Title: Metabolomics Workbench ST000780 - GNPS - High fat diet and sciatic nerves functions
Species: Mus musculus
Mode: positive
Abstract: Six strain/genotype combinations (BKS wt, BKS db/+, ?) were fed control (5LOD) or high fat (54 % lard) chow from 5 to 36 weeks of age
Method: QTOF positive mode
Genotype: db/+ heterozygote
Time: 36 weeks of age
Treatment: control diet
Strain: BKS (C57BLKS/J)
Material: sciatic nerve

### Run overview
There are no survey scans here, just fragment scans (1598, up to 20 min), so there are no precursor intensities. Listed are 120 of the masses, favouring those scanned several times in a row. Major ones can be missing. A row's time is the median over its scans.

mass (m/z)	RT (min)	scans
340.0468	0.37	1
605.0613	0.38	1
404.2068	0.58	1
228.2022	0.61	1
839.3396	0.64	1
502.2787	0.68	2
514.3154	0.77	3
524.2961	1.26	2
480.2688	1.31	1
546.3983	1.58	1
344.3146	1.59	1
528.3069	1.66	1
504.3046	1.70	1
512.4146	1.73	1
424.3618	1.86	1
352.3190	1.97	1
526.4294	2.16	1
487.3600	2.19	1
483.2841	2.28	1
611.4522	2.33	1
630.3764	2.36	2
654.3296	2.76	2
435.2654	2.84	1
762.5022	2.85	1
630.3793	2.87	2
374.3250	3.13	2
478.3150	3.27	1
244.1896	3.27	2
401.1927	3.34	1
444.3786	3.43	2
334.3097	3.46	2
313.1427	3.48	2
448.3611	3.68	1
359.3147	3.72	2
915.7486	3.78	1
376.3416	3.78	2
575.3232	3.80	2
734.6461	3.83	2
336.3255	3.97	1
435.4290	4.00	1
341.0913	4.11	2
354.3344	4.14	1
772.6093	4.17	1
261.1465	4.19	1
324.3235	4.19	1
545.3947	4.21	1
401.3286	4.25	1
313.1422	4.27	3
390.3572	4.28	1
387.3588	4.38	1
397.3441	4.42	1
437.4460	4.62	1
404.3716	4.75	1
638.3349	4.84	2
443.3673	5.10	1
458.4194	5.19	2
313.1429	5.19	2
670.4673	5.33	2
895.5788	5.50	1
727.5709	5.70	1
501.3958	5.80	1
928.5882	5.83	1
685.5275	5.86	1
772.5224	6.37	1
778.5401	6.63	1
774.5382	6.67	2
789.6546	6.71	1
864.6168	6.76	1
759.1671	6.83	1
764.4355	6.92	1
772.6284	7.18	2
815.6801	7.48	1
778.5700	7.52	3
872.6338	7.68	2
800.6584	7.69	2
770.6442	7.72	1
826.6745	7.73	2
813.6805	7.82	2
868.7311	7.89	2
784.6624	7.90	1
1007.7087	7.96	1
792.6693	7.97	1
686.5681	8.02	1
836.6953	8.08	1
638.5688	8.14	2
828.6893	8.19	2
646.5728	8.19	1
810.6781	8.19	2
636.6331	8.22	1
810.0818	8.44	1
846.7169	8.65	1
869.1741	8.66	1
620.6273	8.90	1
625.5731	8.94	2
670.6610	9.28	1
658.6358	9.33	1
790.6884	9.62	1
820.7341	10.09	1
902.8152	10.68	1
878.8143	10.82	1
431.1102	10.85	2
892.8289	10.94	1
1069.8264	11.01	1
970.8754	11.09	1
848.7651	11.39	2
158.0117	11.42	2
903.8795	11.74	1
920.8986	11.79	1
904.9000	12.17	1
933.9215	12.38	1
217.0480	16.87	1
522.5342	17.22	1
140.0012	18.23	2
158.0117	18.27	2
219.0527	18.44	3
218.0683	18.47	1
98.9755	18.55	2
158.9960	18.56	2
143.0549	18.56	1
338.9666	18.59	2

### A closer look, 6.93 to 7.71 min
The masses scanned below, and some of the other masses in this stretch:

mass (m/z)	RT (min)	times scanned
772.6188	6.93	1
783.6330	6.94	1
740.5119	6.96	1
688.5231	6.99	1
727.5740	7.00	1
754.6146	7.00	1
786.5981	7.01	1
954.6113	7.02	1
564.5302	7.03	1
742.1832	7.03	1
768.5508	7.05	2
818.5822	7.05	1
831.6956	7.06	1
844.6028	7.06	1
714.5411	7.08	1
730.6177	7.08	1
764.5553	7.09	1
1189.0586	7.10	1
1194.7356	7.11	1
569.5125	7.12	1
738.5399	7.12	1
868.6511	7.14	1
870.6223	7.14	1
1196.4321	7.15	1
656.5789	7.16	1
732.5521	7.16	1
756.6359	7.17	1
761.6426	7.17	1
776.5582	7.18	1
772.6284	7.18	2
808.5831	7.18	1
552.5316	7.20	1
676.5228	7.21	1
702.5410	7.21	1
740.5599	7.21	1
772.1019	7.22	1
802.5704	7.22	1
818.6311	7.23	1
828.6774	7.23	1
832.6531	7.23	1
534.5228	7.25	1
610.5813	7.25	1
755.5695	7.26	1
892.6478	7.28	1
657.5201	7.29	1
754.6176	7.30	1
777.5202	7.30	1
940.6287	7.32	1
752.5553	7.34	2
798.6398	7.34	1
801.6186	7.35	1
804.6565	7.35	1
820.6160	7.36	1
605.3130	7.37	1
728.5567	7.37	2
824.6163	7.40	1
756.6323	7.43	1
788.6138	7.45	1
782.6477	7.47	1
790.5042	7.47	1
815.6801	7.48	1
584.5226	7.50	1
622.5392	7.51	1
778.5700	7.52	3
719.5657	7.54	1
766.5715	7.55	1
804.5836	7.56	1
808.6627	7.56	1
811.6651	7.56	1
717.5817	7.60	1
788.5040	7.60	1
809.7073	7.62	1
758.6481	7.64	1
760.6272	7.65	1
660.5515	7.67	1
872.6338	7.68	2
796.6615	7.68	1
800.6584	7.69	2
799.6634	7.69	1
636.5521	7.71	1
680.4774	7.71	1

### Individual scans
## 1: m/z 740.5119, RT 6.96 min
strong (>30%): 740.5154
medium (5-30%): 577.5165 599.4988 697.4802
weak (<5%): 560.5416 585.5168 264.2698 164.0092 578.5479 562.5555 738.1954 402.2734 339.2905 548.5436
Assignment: Tentative formulas, best first: C39H76NNaO8P+ 0.11. Losses from the precursor: C2H8NO4P to 599.4988.

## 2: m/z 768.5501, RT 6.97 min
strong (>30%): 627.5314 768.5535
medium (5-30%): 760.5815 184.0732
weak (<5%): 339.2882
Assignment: The ion is C43H79NO8P+. Confidence 0.98.
Peak assignments: 184.0732 C5H15NO4P+ | 627.5314 C41H71O4+ | 768.5535 precursor

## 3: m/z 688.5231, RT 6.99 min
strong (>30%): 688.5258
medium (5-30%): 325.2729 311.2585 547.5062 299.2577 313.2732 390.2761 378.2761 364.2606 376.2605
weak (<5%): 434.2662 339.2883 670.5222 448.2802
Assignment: Likely formula C38H74NO7P ([M+H]+, ion C38H75NO7P+). Confidence 1.00.
Peak assignments: 299.2577 C18H35O3+ | 311.2585 C19H35O3+ | 313.2732 C19H37O3+ | 325.2729 C20H37O3+ | 339.2883 C21H39O3+ | 364.2606 C18H39NO4P+ | 376.2605 C19H39NO4P+ | 378.2761 C19H41NO4P+ | 390.2761 C20H41NO4P+ | 434.2662 C21H41NO6P+ | 448.2802 C22H43NO6P+ | 547.5062 C36H67O3+ | 688.5258 precursor

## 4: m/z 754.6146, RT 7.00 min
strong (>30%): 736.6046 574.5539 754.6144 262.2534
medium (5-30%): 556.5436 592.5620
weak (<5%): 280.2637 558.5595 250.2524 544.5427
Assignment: Tentatively the lipid HexCer 38:2;O2 (C44H83NO8, [M+H]+). Confidence 0.65.
Peak assignments: 262.2534 C18H32N+ | 556.5436 C38H70NO+ | 574.5539 C38H72NO2+ | 736.6046 C44H82NO7+ | 754.6144 precursor

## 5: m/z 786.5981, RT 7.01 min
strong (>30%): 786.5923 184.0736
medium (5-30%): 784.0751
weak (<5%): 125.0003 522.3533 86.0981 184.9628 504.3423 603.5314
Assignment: phosphatidylcholine; PC 36:2; C44H84NO8P; [M+H]+.
Peak assignments: 125.0003 C2H6O4P+ | 184.0736 C5H15NO4P+ | 522.3533 C26H53NO7P+ | 786.5923 precursor

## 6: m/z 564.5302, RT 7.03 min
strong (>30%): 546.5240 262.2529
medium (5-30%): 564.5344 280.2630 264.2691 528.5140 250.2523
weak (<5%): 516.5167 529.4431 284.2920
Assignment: Tentatively the lipid Cer 36:2;O2 (C36H69NO3, [M+H]+). Confidence 0.58.
Peak assignments: 250.2523 C17H32N+ | 262.2529 C18H32N+ | 264.2691 C18H34N+ | 280.2630 C18H34NO+ | 528.5140 C36H66NO+ | 546.5240 C36H68NO2+ | 564.5344 precursor

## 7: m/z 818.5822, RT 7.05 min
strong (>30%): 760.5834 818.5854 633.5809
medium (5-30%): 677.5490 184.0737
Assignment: Likely formula C44H84NO10P ([M+H]+, ion C44H85NO10P+). Confidence 0.99.
Peak assignments: 184.0737 C5H15NO4P+ | 633.5809 C41H77O4+ | 677.5490 C38H78O7P+ | 760.5834 C42H83NO8P+ | 818.5854 precursor

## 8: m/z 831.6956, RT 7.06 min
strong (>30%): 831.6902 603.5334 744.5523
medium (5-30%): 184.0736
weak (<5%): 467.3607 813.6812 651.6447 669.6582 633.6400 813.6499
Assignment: Best ion formula, uncertain: C47H96N2O7P+.

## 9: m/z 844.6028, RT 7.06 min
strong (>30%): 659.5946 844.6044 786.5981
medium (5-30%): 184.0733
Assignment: Lipid: PS 40:2 (C46H86NO10P, [M+H]+).
Peak assignments: 659.5946 C43H79O4+ | 786.5981 C44H85NO8P+ | 844.6044 precursor

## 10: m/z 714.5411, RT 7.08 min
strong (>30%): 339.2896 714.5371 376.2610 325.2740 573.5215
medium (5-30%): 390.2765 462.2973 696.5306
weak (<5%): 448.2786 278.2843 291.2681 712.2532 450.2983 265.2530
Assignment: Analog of PE O-34:2; mass difference +12.0000, +C. 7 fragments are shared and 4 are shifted. So [M+H]+ of C40H76NO7P. Treat the relationship as a lead only.
Peak assignments: 265.2530 C18H33O+ | 278.2843 C19H36N+ | 325.2740 C20H37O3+ | 339.2896 C21H39O3+ | 376.2610 C19H39NO4P+ | 390.2765 C20H41NO4P+ | 450.2983 C22H45NO6P+ | 714.5371 precursor

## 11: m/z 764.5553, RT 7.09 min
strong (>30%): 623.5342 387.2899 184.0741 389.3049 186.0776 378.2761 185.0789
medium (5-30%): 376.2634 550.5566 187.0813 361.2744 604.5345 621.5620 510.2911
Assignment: The ion is C44H79NO7P+. Confidence 0.93.
Peak assignments: 184.0741 C5H15NO4P+ | 361.2744 C23H37O3+ | 378.2761 C19H41NO4P+ | 387.2899 C25H39O3+ | 389.3049 C25H41O3+ | 550.5566 C36H72NO2+ | 621.5620 C43H73O2+

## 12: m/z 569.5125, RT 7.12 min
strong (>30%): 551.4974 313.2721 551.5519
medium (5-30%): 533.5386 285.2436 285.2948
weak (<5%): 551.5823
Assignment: The ion is C35H69O5+. This scan alone may not settle the call.

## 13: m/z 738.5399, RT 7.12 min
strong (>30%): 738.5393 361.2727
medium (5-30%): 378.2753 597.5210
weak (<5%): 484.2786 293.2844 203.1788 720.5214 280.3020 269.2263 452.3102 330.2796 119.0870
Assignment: Likely formula C42H76NO7P ([M+H]+, ion C42H77NO7P+). Confidence 0.99.
Peak assignments: 203.1788 C15H23+ | 293.2844 C20H37O+ | 361.2727 C23H37O3+ | 378.2753 C19H41NO4P+ | 597.5210 C40H69O3+ | 738.5393 precursor

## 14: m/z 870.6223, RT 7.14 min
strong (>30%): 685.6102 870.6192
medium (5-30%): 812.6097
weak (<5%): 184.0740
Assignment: The ion is C48H89NO10P+. Confidence 1.00.
Peak assignments: 685.6102 C45H81O4+ | 870.6192 precursor

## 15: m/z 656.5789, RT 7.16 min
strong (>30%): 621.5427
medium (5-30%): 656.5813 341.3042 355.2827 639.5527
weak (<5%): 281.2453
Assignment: Best ion formula, uncertain: C39H78NO6+.
Peak assignments: 341.3042 C21H41O3+ | 355.2827 C21H39O4+ | 621.5427 C39H73O5+ | 639.5527 C39H75O6+ | 656.5813 precursor

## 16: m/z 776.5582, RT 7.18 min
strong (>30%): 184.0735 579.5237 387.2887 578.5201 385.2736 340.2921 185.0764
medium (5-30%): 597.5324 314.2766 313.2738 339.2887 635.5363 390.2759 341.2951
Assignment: Best ion formula, uncertain: C45H79NO7P+. Confidence 0.85. Likely class: Glycerophospholipids.
Peak assignments: 184.0735 C5H15NO4P+ | 313.2738 C19H37O3+ | 339.2887 C21H39O3+ | 387.2887 C25H39O3+ | 390.2759 C20H41NO4P+

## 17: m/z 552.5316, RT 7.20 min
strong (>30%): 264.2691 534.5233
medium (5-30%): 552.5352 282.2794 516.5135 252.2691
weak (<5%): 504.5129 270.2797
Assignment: The fragments point to ceramide: Cer 18:1;O2/17:0, C35H69NO3, [M+H]+.
Peak assignments: 252.2691 C17H34N+ | 264.2691 C18H34N+ | 282.2794 C18H36NO+ | 504.5129 C34H66NO+ | 516.5135 C35H66NO+ | 534.5233 C35H68NO2+ | 552.5352 precursor

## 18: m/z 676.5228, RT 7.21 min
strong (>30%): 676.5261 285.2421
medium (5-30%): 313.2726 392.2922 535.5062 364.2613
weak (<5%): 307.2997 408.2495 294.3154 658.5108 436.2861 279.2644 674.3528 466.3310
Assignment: Likely formula C37H74NO7P ([M+H]+, ion C37H75NO7P+). Confidence 1.00. Likely class: Glycerophospholipids.
Peak assignments: 285.2421 C17H33O3+ | 294.3154 C20H40N+ | 307.2997 C21H39O+ | 313.2726 C19H37O3+ | 392.2922 C20H43NO4P+ | 408.2495 C19H39NO6P+ | 535.5062 C35H67O3+ | 676.5261 precursor

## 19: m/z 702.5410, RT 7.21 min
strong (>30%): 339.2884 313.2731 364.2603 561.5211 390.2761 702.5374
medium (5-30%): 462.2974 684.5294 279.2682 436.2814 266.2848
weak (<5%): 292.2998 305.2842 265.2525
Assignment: Tentative: PE O-34:2 (C39H76NO7P, [M+H]+).
Peak assignments: 265.2525 C18H33O+ | 266.2848 C18H36N+ | 279.2682 C19H35O+ | 313.2731 C19H37O3+ | 339.2884 C21H39O3+ | 364.2603 C18H39NO4P+ | 462.2974 C23H45NO6P+ | 684.5294 C39H75NO6P+ | 702.5374 precursor

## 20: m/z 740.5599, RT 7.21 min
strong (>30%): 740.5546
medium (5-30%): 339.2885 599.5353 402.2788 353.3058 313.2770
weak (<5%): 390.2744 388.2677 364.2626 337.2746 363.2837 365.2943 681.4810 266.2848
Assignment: Best ion formula, uncertain: C42H79NO7P+.
Peak assignments: 266.2848 C18H36N+ | 313.2770 C22H35N+• | 337.2746 C21H37O3+ | 339.2885 C21H39O3+ | 353.3058 C22H41O3+ | 390.2744 C20H41NO4P+ | 740.5546 precursor

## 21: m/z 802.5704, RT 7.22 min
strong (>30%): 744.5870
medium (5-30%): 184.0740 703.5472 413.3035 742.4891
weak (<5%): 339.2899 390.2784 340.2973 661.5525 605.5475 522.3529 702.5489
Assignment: The ion is C47H81NO7P+.

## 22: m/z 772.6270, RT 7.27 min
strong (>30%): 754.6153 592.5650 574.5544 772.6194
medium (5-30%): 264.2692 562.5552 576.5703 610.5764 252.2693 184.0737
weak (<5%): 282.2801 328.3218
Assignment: [M+H]+ of HexCer 38:1;O3, C44H85NO9. Confidence 0.98.
Peak assignments: 252.2693 C17H34N+ | 264.2692 C18H34N+ | 282.2801 C18H36NO+ | 328.3218 C20H42NO2+ | 562.5552 C37H72NO2+ | 574.5544 C38H72NO2+ | 576.5703 C38H74NO2+ | 592.5650 C38H74NO3+ | 610.5764 C38H76NO4+ | 754.6153 C44H84NO8+

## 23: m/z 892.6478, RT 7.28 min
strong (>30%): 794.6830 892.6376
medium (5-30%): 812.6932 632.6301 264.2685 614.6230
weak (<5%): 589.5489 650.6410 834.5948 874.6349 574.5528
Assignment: Likely formula C48H93NO11S ([M+H]+, ion C48H94NO11S+). Confidence 0.99.
Peak assignments: 264.2685 C18H34N+ | 614.6230 C42H80NO+ | 794.6830 C48H92NO7+ | 812.6932 C48H94NO8+

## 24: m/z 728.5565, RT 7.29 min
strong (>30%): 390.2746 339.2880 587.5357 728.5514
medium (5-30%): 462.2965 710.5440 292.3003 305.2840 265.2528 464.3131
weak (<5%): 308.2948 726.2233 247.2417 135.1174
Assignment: Likely formula C41H78NO7P ([M+H]+, ion C41H79NO7P+). Confidence 0.96. Likely class: Glycerophospholipids.
Peak assignments: 265.2528 C18H33O+ | 292.3003 C20H38N+ | 305.2840 C21H37O+ | 308.2948 C20H38NO+ | 339.2880 C21H39O3+ | 390.2746 C20H41NO4P+ | 462.2965 C23H45NO6P+ | 464.3131 C23H47NO6P+ | 710.5440 C41H77NO6P+ | 728.5514 precursor

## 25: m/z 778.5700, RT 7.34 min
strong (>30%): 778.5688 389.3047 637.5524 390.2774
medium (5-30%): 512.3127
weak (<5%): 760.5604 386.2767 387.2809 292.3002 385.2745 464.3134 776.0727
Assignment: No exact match. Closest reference: PE O-40:5 ([M+H]+ 780.5902), shifted by -2.0157 (-H2). (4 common, 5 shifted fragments) So [M+H]+ of C45H80NO7P. Treat the relationship as a lead only.
Peak assignments: 292.3002 C20H38N+ | 389.3047 C25H41O3+ | 464.3134 C23H47NO6P+ | 512.3127 C27H47NO6P+ | 778.5688 precursor

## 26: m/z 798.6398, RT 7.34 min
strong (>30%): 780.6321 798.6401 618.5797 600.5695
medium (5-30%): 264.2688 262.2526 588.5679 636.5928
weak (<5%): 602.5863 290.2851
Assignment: Likely formula C46H87NO9 ([M+H]+, ion C46H88NO9+). Confidence 0.99.
Peak assignments: 262.2526 C18H32N+ | 264.2688 C18H34N+ | 588.5679 C39H74NO2+ | 600.5695 C40H74NO2+ | 602.5863 C40H76NO2+ | 618.5797 C40H76NO3+ | 636.5928 C40H78NO4+ | 780.6321 C46H86NO8+ | 798.6401 precursor

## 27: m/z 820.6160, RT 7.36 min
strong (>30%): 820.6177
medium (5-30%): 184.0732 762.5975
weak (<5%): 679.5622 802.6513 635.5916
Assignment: Appears at about the same time as scan 26, and the two masses fit one molecule, C46H87NO9, as [M+H]+ there and [M+Na]+ here. Without that clue: [M+H]+ of PC O-40:6, C48H86NO7P (rule-based lipid annotation).
Peak assignments: 184.0732 C5H15NO4P+ | 762.5975 C46H83O6P+• | 820.6177 precursor

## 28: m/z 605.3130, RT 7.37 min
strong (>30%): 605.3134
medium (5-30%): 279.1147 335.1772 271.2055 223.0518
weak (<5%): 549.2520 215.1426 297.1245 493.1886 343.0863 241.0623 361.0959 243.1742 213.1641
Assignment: Tentative: Bis (2,4-di-tert-butylphenyl) pentaerythritol diphosphite (C33H50O6P2, [M+H]+), C(C)(C)(C)c1ccc(OP2OCC3(CO2)COP(Oc2ccc(C(C)(C)C)cc2C(C)(C)C)OC3)c(C(C)(C)C)c1, or a close isomer.
Peak assignments: 213.1641 C16H21+ | 215.1426 C15H19O+ | 223.0518 C11H12O3P+ | 243.1742 C17H23O+ | 271.2055 C19H27O+ | 279.1147 C15H20O3P+ | 335.1772 C19H28O3P+ | 605.3134 precursor

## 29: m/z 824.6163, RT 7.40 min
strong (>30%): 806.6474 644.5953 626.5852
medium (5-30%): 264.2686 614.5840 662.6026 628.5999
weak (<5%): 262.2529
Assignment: Best ion formula, uncertain: C45H87NNaO10+. This ion alone may not settle the call.

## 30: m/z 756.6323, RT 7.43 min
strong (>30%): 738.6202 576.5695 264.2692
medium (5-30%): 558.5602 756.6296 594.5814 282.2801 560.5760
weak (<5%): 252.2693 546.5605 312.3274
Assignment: [M+H]+ of HexCer 18:1;O2/20:0, C44H85NO8 (rule-based lipid annotation).
Peak assignments: 252.2693 C17H34N+ | 264.2692 C18H34N+ | 282.2801 C18H36NO+ | 546.5605 C37H72NO+ | 558.5602 C38H72NO+ | 560.5760 C38H74NO+ | 576.5695 C38H74NO2+ | 594.5814 C38H76NO3+ | 738.6202 C44H84NO7+ | 756.6296 precursor

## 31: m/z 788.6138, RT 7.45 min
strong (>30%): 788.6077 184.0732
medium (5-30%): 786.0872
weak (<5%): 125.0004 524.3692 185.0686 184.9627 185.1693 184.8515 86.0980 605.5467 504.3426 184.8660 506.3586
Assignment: Fragments are those of a phosphatidylcholine. Mass fits PC 36:1, C44H86NO8P, as [M+H]+.
Peak assignments: 125.0004 C2H6O4P+ | 184.0732 C5H15NO4P+ | 504.3426 C26H51NO6P+ | 524.3692 C26H55NO7P+ | 605.5467 C39H73O4+ | 788.6077 precursor

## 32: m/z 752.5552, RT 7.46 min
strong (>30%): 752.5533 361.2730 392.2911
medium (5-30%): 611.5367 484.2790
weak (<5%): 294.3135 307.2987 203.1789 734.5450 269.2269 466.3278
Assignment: C43H78NO7P, [M+H]+: PE O-38:5 or an isomer (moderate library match).
Peak assignments: 203.1789 C15H23+ | 307.2987 C21H39O+ | 361.2730 C23H37O3+ | 392.2911 C20H43NO4P+ | 466.3278 C23H49NO6P+ | 734.5450 C43H77NO6P+ | 752.5533 precursor

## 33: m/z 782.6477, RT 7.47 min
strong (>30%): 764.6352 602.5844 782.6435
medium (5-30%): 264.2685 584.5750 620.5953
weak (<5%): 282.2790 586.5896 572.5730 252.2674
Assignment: Likely formula C46H87NO8 ([M+H]+, ion C46H88NO8+). Confidence 0.94.
Peak assignments: 264.2685 C18H34N+ | 584.5750 C40H74NO+ | 602.5844 C40H76NO2+ | 620.5953 C40H78NO3+ | 764.6352 C46H86NO7+ | 782.6435 precursor

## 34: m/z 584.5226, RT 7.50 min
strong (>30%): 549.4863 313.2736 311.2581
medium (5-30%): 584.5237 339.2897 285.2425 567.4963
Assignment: Lipid: DG 32:1 (C35H66O5, [M+NH4]+). Sum composition; the individual chains are not resolved.
Peak assignments: 285.2425 C17H33O3+ | 311.2581 C19H35O3+ | 313.2736 C19H37O3+ | 339.2897 C21H39O3+ | 549.4863 C35H65O4+ | 567.4963 C35H67O5+ | 584.5237 precursor

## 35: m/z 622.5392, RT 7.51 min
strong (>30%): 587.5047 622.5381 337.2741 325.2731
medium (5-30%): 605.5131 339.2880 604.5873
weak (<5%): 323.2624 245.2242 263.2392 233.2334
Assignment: DG 17:1_18:2, C38H68O5, [M+NH4]+; diacylglycerol by its class-specific fragments.
Peak assignments: 325.2731 C20H37O3+ | 337.2741 C21H37O3+ | 339.2880 C21H39O3+ | 587.5047 C38H67O4+ | 605.5131 C38H69O5+ | 622.5381 precursor

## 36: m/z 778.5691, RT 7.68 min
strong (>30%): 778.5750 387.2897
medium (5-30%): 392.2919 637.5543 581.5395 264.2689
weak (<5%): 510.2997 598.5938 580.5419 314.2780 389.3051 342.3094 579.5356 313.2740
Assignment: Likely formula C45H80NO7P ([M+H]+, ion C45H81NO7P+). Confidence 0.98. Likely class: Glycerophospholipids.
Peak assignments: 264.2689 C18H34N+ | 313.2740 C19H37O3+ | 387.2897 C25H39O3+ | 389.3051 C25H41O3+ | 392.2919 C20H43NO4P+ | 510.2997 C27H45NO6P+ | 579.5356 C37H71O4+ | 598.5938 C41H76NO+ | 778.5750 precursor

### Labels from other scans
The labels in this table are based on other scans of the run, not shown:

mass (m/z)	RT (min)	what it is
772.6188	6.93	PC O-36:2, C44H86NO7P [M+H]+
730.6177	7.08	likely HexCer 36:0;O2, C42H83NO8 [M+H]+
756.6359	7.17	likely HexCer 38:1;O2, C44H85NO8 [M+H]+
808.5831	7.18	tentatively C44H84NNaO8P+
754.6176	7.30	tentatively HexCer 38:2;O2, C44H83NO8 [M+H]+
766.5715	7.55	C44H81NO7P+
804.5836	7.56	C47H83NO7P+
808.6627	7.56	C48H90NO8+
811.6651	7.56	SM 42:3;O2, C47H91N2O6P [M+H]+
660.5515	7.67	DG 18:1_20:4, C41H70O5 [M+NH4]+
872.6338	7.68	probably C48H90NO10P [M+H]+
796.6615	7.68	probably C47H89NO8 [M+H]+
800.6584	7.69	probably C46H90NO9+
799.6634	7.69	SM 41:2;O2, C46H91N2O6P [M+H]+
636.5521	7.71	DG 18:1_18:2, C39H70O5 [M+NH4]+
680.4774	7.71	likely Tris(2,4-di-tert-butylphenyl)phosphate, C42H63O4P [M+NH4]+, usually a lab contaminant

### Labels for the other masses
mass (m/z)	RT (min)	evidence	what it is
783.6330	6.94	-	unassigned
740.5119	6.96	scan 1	unassigned
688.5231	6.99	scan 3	probably C38H74NO7P [M+H]+
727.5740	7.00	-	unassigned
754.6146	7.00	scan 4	tentatively HexCer 38:2;O2, C44H83NO8 [M+H]+
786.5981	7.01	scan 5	PC 36:2, C44H84NO8P [M+H]+
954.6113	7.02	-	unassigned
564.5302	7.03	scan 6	tentatively Cer 36:2;O2, C36H69NO3 [M+H]+
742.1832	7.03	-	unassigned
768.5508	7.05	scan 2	C43H79NO8P+
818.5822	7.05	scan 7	probably C44H84NO10P [M+H]+
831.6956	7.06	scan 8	tentatively C47H96N2O7P+
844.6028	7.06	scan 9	PS 40:2, C46H86NO10P [M+H]+
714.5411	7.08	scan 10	probably C40H76NO7P [M+H]+
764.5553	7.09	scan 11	C44H79NO7P+
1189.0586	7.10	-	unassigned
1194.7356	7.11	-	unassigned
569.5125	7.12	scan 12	probably C35H69O5+
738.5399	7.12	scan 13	probably C42H76NO7P [M+H]+
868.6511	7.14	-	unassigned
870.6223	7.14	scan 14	C48H89NO10P+
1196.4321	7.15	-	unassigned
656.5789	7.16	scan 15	tentatively C39H78NO6+
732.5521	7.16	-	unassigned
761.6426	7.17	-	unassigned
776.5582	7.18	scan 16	tentatively C45H79NO7P+
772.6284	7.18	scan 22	HexCer 38:1;O3, C44H85NO9 [M+H]+
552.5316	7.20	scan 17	Cer 18:1;O2/17:0, C35H69NO3 [M+H]+
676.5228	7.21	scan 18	probably C37H74NO7P [M+H]+
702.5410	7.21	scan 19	tentatively PE O-34:2 or an isomer, C39H76NO7P [M+H]+
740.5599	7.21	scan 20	tentatively C42H79NO7P+
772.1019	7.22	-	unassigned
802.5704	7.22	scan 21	probably C47H81NO7P+
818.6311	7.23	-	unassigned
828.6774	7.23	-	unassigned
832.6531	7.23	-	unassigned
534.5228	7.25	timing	probably [M+H-H2O]+ of the molecule that gives 552.5316 (Cer 18:1;O2/17:0)
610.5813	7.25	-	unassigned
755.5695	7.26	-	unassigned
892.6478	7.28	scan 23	probably C48H93NO11S [M+H]+
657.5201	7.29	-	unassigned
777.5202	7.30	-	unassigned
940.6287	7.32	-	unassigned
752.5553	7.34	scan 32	tentatively PE O-38:5 or an isomer, C43H78NO7P [M+H]+
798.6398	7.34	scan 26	probably C46H87NO9 [M+H]+
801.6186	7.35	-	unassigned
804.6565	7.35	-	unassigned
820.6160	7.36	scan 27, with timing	PC O-40:6, C48H86NO7P [M+H]+, though it may just be [M+Na]+ of the molecule that gives 798.6398 (C46H87NO9)
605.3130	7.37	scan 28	tentatively Bis (2,4-di-tert-butylphenyl) pentaerythritol diphosphite or an isomer, C33H50O6P2 [M+H]+, usually a lab contaminant
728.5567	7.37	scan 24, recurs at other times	probably C41H78NO7P [M+H]+ (perhaps background, or a peak's tail)
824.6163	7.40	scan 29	tentatively C45H87NNaO10+
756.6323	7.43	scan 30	HexCer 18:1;O2/20:0, C44H85NO8 [M+H]+
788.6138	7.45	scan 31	PC 36:1, C44H86NO8P [M+H]+
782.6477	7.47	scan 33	probably C46H87NO8 [M+H]+
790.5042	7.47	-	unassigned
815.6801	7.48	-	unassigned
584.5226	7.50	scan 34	DG 32:1, C35H66O5 [M+NH4]+
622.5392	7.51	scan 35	DG 17:1_18:2, C38H68O5 [M+NH4]+
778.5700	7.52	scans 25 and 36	probably C45H80NO7P [M+H]+
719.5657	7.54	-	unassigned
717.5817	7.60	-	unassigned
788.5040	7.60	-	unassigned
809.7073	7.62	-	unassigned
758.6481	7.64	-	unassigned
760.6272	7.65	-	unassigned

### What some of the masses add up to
- At 7.20 min, 2 masses probably come from one molecule, Cer 18:1;O2/17:0 (C35H69NO3): 552.5316 [M+H]+ and 534.5228 [M+H-H2O]+.